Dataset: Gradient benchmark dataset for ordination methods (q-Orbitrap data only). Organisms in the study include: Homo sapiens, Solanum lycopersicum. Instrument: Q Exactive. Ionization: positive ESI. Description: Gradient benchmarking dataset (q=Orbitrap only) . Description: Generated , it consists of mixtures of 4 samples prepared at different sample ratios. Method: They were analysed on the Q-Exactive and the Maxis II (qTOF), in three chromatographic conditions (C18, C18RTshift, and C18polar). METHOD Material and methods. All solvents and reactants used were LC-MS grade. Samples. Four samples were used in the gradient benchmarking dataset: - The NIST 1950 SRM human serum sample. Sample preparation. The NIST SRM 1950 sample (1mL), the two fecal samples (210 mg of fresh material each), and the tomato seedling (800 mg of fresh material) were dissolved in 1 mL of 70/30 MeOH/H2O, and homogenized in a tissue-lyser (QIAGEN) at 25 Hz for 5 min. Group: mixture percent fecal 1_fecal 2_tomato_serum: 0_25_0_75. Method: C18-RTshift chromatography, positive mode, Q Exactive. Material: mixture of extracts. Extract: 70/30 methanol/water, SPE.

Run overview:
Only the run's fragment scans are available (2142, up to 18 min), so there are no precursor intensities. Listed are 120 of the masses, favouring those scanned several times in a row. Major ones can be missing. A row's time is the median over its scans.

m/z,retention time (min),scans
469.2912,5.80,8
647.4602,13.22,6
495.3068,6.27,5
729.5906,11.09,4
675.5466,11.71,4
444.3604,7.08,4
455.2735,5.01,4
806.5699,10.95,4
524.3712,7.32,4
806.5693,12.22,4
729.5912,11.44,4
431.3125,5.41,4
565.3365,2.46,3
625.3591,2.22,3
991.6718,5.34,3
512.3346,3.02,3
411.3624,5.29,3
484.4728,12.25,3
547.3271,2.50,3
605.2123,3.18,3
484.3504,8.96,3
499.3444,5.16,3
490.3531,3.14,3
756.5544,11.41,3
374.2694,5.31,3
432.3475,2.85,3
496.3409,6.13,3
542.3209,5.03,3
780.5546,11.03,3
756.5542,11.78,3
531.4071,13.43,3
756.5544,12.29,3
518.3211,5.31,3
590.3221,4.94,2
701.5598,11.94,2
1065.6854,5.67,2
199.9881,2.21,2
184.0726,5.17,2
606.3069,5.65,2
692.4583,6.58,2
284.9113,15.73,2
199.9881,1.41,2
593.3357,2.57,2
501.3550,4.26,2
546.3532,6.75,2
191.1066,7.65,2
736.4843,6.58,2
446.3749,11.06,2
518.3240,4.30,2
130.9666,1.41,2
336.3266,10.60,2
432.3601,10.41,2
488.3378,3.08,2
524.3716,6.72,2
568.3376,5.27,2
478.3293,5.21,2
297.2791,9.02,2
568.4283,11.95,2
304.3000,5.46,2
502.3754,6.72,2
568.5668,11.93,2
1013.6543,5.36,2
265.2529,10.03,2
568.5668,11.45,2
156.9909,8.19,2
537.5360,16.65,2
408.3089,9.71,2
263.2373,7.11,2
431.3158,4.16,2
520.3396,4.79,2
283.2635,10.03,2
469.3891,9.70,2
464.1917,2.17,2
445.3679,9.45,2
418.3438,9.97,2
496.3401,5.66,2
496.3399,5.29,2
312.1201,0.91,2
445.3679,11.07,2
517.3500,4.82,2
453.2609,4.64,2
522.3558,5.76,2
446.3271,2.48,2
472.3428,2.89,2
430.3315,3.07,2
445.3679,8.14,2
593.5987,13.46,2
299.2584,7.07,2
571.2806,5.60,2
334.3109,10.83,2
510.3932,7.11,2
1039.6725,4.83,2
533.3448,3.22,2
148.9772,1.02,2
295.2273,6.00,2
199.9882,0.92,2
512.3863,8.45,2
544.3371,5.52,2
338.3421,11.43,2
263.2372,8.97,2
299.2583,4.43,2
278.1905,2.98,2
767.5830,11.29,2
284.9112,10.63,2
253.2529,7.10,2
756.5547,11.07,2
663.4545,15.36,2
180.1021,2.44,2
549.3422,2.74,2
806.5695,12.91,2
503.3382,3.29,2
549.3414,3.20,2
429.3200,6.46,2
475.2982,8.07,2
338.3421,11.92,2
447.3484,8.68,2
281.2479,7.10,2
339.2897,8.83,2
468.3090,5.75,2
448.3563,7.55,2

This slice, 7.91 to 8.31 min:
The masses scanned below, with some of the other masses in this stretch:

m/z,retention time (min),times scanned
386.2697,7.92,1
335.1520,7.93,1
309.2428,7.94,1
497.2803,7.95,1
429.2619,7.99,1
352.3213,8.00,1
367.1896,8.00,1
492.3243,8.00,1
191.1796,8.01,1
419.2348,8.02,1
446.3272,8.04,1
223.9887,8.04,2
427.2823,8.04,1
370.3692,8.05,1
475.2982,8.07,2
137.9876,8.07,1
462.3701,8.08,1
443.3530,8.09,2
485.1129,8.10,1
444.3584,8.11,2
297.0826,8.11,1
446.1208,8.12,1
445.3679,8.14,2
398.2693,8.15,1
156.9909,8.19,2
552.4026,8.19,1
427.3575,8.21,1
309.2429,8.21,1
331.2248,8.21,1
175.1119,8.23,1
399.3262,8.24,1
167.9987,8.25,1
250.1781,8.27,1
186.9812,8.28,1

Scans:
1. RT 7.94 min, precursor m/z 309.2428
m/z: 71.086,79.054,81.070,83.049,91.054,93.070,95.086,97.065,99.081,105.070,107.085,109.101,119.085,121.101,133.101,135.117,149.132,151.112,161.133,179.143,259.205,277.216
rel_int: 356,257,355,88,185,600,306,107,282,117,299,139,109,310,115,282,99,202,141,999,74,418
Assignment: Tentatively the lipid FA 18:3;O methyl ester (C19H32O3, [M+H]+). (p = 0.64).
Peak formulas, by exact mass: m/z 71.086 C5H11+; m/z 79.054 C6H7+; m/z 81.070 C6H9+; m/z 83.049 C5H7O+; m/z 91.054 C7H7+; m/z 93.070 C7H9+; m/z 95.086 C7H11+; m/z 97.065 C6H9O+; m/z 99.081 C6H11O+; m/z 105.070 C8H9+; m/z 107.085 C8H11+; m/z 109.101 C8H13+; m/z 119.085 C9H11+; m/z 121.101 C9H13+; m/z 133.101 C10H13+; m/z 135.117 C10H15+; m/z 149.132 C11H17+; m/z 151.112 C10H15O+; m/z 161.133 C12H17+; m/z 179.143 C12H19O+; m/z 259.205 C18H27O+; m/z 277.216 C18H29O2+ (loss of CH4O)

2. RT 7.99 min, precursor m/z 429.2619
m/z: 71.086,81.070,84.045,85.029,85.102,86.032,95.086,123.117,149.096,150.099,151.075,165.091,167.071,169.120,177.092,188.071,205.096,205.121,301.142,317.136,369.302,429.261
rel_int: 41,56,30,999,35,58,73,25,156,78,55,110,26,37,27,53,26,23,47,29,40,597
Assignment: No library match. No confident formula. By mass alone: 149.096 C10H13O+, 95.086 C7H11+, 85.029 C4H5O2+, 81.070 C6H9+.

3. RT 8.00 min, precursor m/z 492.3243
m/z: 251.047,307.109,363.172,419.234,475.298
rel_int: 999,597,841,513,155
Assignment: Tentatively bis(2,4-ditert-butylphenyl) hydrogen phosphate, CC(C)(C)c1ccc(OP(=O)(O)Oc2ccc(C(C)(C)C)cc2C(C)(C)C)c(C(C)(C)C)c1 or a related isomer (C28H43O4P, [M+NH4]+). (p = 0.51). Class: Organic phosphoric acids and derivatives.
Peak formulas, by exact mass: m/z 251.047 C12H12O4P+; m/z 307.109 C16H20O4P+; m/z 363.172 C20H28O4P+; m/z 419.234 C24H36O4P+ (loss of C4H11N); m/z 475.298 C28H44O4P+ (loss of NH3)
Candidates for C28H43O4P [M+NH4]+, with the chance of each: bis(2,4-ditert-butylphenyl) hydrogen phosphate, CC(C)(C)c1ccc(OP(=O)(O)Oc2ccc(C(C)(C)C)cc2C(C)(C)C)c(C(C)(C)C)c1 (0.50); bis(2,6-ditert-butylphenyl) hydrogen phosphate, CC(C)(C)c1cccc(C(C)(C)C)c1OP(=O)(O)Oc1c(C(C)(C)C)cccc1C(C)(C)C (0.04); bis(3,5-ditert-butylphenyl) hydrogen phosphate, CC(C)(C)c1cc(OP(=O)(O)Oc2cc(C(C)(C)C)cc(C(C)(C)C)c2)cc(C(C)(C)C)c1 (0.03); other (0.43)

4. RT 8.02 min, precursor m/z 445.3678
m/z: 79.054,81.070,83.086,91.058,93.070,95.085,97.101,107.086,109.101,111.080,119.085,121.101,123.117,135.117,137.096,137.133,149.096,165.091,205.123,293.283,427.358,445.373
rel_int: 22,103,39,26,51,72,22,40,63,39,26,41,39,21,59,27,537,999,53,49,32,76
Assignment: Ion formula C29H49O3+; adduct and structure open. (p = 1.00). Class: Prenol lipids.
Peak formulas, by exact mass: m/z 81.070 C6H9+; m/z 93.070 C7H9+; m/z 95.085 C7H11+; m/z 107.086 C8H11+; m/z 109.101 C8H13+; m/z 121.101 C9H13+; m/z 137.096 C9H13O+; m/z 149.096 C10H13O+; m/z 165.091 C10H13O2+; m/z 205.123 C13H17O2+; m/z 293.283 C20H37O+; m/z 445.373 precursor

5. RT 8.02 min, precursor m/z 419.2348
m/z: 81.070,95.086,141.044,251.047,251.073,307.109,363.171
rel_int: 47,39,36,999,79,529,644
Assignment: Tentatively CC(C)(C)c1ccc(OP(=O)(O)Oc2ccccc2C(C)(C)C)c(C(C)(C)C)c1 or a related isomer (C24H35O4P, [M+H]+). (p = 0.50). Class: Organic phosphoric acids and derivatives.
Peak formulas, by exact mass: m/z 81.070 C6H9+; m/z 251.047 C12H12O4P+; m/z 307.109 C16H20O4P+; m/z 363.171 C20H28O4P+ (loss of C4H8)
Candidates for C24H35O4P [M+H]+, with the chance of each: CC(C)(C)c1ccc(OP(=O)(O)Oc2ccccc2C(C)(C)C)c(C(C)(C)C)c1 (0.11); CC(C)(C)c1ccc(OP(=O)(O)Oc2ccc(C(C)(C)C)cc2C(C)(C)C)cc1 (in silico) (0.05); other (0.84)

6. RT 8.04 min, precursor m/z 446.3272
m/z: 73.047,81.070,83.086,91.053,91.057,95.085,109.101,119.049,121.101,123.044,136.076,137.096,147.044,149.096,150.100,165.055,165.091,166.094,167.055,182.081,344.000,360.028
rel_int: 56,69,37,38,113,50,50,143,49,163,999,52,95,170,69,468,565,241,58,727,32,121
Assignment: Ion formula C27H44NO4+; adduct and structure open. (p = 1.00).
Peak formulas, by exact mass: m/z 81.070 C6H9+; m/z 95.085 C7H11+; m/z 109.101 C8H13+; m/z 119.049 C8H7O+; m/z 121.101 C9H13+; m/z 123.044 C7H7O2+; m/z 136.076 C8H10NO+; m/z 137.096 C9H13O+; m/z 147.044 C9H7O2+; m/z 149.096 C10H13O+; m/z 165.055 C9H9O3+; m/z 165.091 C10H13O2+; m/z 182.081 C9H12NO3+

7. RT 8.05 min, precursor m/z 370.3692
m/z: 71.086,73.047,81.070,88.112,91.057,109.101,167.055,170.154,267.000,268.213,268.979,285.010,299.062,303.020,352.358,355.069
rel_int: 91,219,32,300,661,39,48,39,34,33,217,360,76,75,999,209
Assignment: Ion formula probably C23H48NO2+. Much of the strong signal is not assigned to this ion.

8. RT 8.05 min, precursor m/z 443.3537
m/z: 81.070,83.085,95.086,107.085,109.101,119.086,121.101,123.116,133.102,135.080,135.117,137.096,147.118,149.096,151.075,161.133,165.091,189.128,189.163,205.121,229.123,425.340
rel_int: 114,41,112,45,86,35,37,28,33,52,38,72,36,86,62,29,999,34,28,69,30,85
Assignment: Ion formula C29H47O3+; adduct and structure open. (p = 1.00). Class: Prenol lipids.
Peak formulas, by exact mass: m/z 81.070 C6H9+; m/z 83.085 C6H11+; m/z 95.086 C7H11+; m/z 107.085 C8H11+; m/z 109.101 C8H13+; m/z 135.080 C9H11O+; m/z 137.096 C9H13O+; m/z 149.096 C10H13O+; m/z 151.075 C9H11O2+; m/z 165.091 C10H13O2+; m/z 205.121 C13H17O2+
Candidates, with the chance of each: 13'-carboxy-alpha-tocopherol, Cc1c(C)c2c(c(C)c1O)CCC(C)(CCCC(C)CCCC(C)CCCC(C)C(=O)O)O2 as [M+H-H2O]+ (0.07); CC(C=O)=CCCC(C)CCCC(C)CCCC1(C)CCc2c(C)c(O)c(C)c(C)c2O1 as [M+H]+ (in silico) (0.03); other (0.90)

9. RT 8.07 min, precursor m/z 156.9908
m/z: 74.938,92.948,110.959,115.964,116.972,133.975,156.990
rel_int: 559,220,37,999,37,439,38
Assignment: Reads as inorganic or metal-containing ion. (p = 0.80)

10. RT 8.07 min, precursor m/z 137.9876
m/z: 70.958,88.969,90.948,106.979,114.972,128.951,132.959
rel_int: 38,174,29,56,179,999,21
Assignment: Reads as inorganic or metal-containing ion. (p = 0.80)

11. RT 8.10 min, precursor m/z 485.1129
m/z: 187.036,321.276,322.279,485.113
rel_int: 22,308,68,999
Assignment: Ion formula C23H21F3N2NaO3S+; adduct and structure open. This ion alone may not settle the call.

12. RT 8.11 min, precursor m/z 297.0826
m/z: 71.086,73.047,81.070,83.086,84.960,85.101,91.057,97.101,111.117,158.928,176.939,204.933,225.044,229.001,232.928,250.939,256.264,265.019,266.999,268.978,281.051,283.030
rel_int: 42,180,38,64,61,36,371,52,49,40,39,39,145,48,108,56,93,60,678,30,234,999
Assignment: Reads as iron adduct ion (FeC10H25O4S+). (p = 0.68)

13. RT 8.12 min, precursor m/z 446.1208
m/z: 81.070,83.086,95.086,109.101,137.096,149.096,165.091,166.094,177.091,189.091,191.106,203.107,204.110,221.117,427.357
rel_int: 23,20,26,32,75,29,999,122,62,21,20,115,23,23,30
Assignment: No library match. Candidate ion formulas, none certain: C21H24N3O4S2+, score 0.74. The first would be C21H23N3O4S2 as [M+H]+. Under C21H24N3O4S2+: assigned ions: 203.107 C13H15O2+, 177.091 C11H13O2+, 165.091 C10H13O2+, 137.096 C9H13O+.

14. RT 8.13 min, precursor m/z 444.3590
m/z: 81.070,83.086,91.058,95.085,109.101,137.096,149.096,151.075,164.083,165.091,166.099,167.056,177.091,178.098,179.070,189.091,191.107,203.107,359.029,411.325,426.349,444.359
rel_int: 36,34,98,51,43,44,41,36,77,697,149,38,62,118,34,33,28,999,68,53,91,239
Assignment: Formula only (level 4): ion C27H46N3O2+; adduct uncertain.
Peak formulas, by exact mass: m/z 95.085 C7H11+; m/z 109.101 C8H13+; m/z 137.096 C9H13O+; m/z 149.096 C10H13O+; m/z 165.091 C10H13O2+; m/z 166.099 C10H14O2+•; m/z 177.091 C11H13O2+; m/z 203.107 C13H15O2+; m/z 426.349 C27H44N3O+ (loss of H2O); m/z 444.359 precursor

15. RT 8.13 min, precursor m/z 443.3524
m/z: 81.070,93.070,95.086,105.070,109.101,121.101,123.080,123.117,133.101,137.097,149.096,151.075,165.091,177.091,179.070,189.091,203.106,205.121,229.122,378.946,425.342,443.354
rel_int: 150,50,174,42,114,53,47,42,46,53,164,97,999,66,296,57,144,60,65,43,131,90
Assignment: Ion formula C29H47O3+; adduct and structure open. (p = 1.00). Class: Prenol lipids.
Peak formulas, by exact mass: m/z 81.070 C6H9+; m/z 93.070 C7H9+; m/z 95.086 C7H11+; m/z 105.070 C8H9+; m/z 109.101 C8H13+; m/z 121.101 C9H13+; m/z 123.080 C8H11O+; m/z 123.117 C9H15+; m/z 133.101 C10H13+; m/z 137.097 C9H13O+; m/z 149.096 C10H13O+; m/z 151.075 C9H11O2+; m/z 165.091 C10H13O2+; m/z 177.091 C11H13O2+; m/z 179.070 C10H11O3+; m/z 189.091 C12H13O2+; m/z 203.106 C13H15O2+; m/z 229.122 C15H17O2+; m/z 425.342 C29H45O2+ (loss of H2O); m/z 443.354 precursor

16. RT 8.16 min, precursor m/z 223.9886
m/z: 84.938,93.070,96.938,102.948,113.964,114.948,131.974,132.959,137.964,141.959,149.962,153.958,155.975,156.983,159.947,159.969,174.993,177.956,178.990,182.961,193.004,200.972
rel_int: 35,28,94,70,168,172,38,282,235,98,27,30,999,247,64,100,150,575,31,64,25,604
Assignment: Reads as inorganic or metal-containing ion. (p = 0.80)

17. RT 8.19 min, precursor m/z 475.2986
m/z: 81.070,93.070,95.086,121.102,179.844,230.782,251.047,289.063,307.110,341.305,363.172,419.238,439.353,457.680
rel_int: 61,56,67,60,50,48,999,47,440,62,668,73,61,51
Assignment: Elutes with scan 3, and the two masses fit one molecule, C28H43O4P, as [M+NH4]+ there and [M+H]+ here. That would make the ion C28H44O4P+.
Peak formulas, by exact mass: m/z 81.070 C6H9+; m/z 93.070 C7H9+; m/z 95.086 C7H11+; m/z 121.102 C9H13+; m/z 251.047 C12H12O4P+; m/z 307.110 C16H20O4P+; m/z 363.172 C20H28O4P+
Candidates for C28H43O4P [M+H]+, with the chance of each: bis(2,4-ditert-butylphenyl) hydrogen phosphate, CC(C)(C)c1ccc(OP(=O)(O)Oc2ccc(C(C)(C)C)cc2C(C)(C)C)c(C(C)(C)C)c1 (0.34); other (0.66)

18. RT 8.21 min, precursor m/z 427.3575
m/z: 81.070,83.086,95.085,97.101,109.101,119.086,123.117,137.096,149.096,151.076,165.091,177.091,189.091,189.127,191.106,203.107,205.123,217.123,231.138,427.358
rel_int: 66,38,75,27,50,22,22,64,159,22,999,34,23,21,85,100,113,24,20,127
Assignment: Ion formula C29H47O2+; adduct and structure open. (p = 0.98). Class: Prenol lipids.
Peak formulas, by exact mass: m/z 81.070 C6H9+; m/z 95.085 C7H11+; m/z 109.101 C8H13+; m/z 137.096 C9H13O+; m/z 149.096 C10H13O+; m/z 165.091 C10H13O2+; m/z 191.106 C12H15O2+; m/z 203.107 C13H15O2+; m/z 205.123 C13H17O2+; m/z 427.358 precursor

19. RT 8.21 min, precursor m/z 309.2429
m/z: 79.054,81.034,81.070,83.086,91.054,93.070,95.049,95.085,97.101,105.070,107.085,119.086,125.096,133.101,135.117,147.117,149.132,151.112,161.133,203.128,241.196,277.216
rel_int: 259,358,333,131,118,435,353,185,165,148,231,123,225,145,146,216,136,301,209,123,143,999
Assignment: Likely the lipid FA 18:3;O methyl ester (C19H32O3, [M+H]+). (p = 0.73).
Peak formulas, by exact mass: m/z 79.054 C6H7+; m/z 81.034 C5H5O+; m/z 81.070 C6H9+; m/z 83.086 C6H11+; m/z 91.054 C7H7+; m/z 93.070 C7H9+; m/z 95.049 C6H7O+; m/z 95.085 C7H11+; m/z 97.101 C7H13+; m/z 105.070 C8H9+; m/z 107.085 C8H11+; m/z 119.086 C9H11+; m/z 125.096 C8H13O+; m/z 133.101 C10H13+; m/z 135.117 C10H15+; m/z 147.117 C11H15+; m/z 149.132 C11H17+; m/z 151.112 C10H15O+; m/z 161.133 C12H17+; m/z 241.196 C18H25+; m/z 277.216 C18H29O2+ (loss of CH4O)

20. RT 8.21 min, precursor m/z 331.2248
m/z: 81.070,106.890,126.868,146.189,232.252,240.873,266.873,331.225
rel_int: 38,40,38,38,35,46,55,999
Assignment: Elutes with scan 19, and the two masses fit one molecule, C19H32O3, as [M+H]+ there and [M+Na]+ here. The ion is then C19H32NaO3+.

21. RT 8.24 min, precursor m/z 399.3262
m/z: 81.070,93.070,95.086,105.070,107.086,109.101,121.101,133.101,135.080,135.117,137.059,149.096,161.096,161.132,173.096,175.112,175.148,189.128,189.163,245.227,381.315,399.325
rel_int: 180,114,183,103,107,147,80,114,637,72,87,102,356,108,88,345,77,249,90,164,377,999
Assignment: Ion formula C27H43O2+; adduct and structure open. (p = 0.99).
Peak formulas, by exact mass: m/z 81.070 C6H9+; m/z 93.070 C7H9+; m/z 95.086 C7H11+; m/z 105.070 C8H9+; m/z 107.086 C8H11+; m/z 109.101 C8H13+; m/z 121.101 C9H13+; m/z 133.101 C10H13+; m/z 135.080 C9H11O+; m/z 135.117 C10H15+; m/z 137.059 C8H9O2+; m/z 149.096 C10H13O+; m/z 161.096 C11H13O+; m/z 161.132 C12H17+; m/z 173.096 C12H13O+; m/z 175.112 C12H15O+; m/z 175.148 C13H19+; m/z 189.128 C13H17O+; m/z 189.163 C14H21+; m/z 245.227 C18H29+; m/z 381.315 C27H41O+ (loss of H2O); m/z 399.325 precursor

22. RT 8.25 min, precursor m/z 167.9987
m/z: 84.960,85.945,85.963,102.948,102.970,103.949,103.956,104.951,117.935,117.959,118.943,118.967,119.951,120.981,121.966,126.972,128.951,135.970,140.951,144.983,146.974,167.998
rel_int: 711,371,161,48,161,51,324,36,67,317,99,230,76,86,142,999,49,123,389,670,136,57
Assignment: Reads as inorganic or metal-containing ion. (p = 0.80)

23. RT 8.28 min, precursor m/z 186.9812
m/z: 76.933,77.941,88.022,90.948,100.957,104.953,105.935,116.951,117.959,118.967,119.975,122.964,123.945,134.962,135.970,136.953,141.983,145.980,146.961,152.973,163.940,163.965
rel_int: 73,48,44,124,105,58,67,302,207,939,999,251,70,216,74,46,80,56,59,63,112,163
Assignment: Reads as inorganic or metal-containing ion. (p = 0.80)

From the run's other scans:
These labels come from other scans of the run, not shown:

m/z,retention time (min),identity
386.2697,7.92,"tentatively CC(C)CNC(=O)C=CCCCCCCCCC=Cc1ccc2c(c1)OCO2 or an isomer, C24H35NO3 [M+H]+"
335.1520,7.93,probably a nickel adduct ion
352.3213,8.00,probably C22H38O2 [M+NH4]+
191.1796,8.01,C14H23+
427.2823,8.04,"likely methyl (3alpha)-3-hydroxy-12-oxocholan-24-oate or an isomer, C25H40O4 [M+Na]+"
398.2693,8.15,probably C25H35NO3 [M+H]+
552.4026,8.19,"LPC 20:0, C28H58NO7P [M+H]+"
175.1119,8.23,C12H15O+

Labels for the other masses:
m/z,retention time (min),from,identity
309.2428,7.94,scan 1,"tentatively FA 18:3;O methyl ester, C19H32O3 [M+H]+"
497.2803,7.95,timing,"probably [M+Na]+ of the molecule that gives 492.3243 (C28H43O4P), usually a lab contaminant"
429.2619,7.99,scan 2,unassigned
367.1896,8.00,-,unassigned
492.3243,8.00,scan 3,"tentatively bis(2,4-ditert-butylphenyl) hydrogen phosphate or an isomer, C28H43O4P [M+NH4]+, usually a lab contaminant"
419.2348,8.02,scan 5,"tentatively CC(C)(C)c1ccc(OP(=O)(O)Oc2ccccc2C(C)(C)C)c(C(C)(C)C)c1 or an isomer, C24H35O4P [M+H]+, usually a lab contaminant"
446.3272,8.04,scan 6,C27H44NO4+
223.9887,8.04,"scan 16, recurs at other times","probably an inorganic or metal-containing ion (perhaps background, or a peak's tail)"
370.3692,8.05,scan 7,tentatively C23H48NO2+ (the spectrum may be mixed)
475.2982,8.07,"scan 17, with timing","probably [M+H]+ of the molecule that gives 492.3243 (C28H43O4P), usually a lab contaminant"
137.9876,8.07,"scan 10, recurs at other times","probably an inorganic or metal-containing ion (perhaps background, or a peak's tail)"
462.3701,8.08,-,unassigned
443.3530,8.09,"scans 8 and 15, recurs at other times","C29H47O3+ (perhaps background, or a peak's tail)"
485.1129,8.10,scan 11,probably C23H21F3N2NaO3S+
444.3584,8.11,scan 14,C27H46N3O2+
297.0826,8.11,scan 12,probably an iron adduct ion
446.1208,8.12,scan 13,unassigned
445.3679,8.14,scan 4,C29H49O3+
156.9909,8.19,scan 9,probably an inorganic or metal-containing ion
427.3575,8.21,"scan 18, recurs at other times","C29H47O2+ (perhaps background, or a peak's tail)"
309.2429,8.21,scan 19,"likely FA 18:3;O methyl ester, C19H32O3 [M+H]+"
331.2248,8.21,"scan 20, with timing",probably [M+Na]+ of the molecule that gives 309.2429 (likely FA 18:3;O methyl ester)
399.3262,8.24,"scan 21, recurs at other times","C27H43O2+ (perhaps background, or a peak's tail)"
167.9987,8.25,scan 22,probably an inorganic or metal-containing ion
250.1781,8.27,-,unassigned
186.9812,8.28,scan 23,probably an inorganic or metal-containing ion

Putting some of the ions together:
- At 8.00 min, 3 masses probably come from one molecule, tentatively bis(2,4-ditert-butylphenyl) hydrogen phosphate or an isomer (C28H43O4P), usually a lab contaminant: 492.3243 [M+NH4]+, 475.2982 [M+H]+ and 497.2803 [M+Na]+.
- At 8.21 min, 2 masses probably come from one molecule, likely FA 18:3;O methyl ester (C19H32O3): 309.2429 [M+H]+ and 331.2248 [M+Na]+.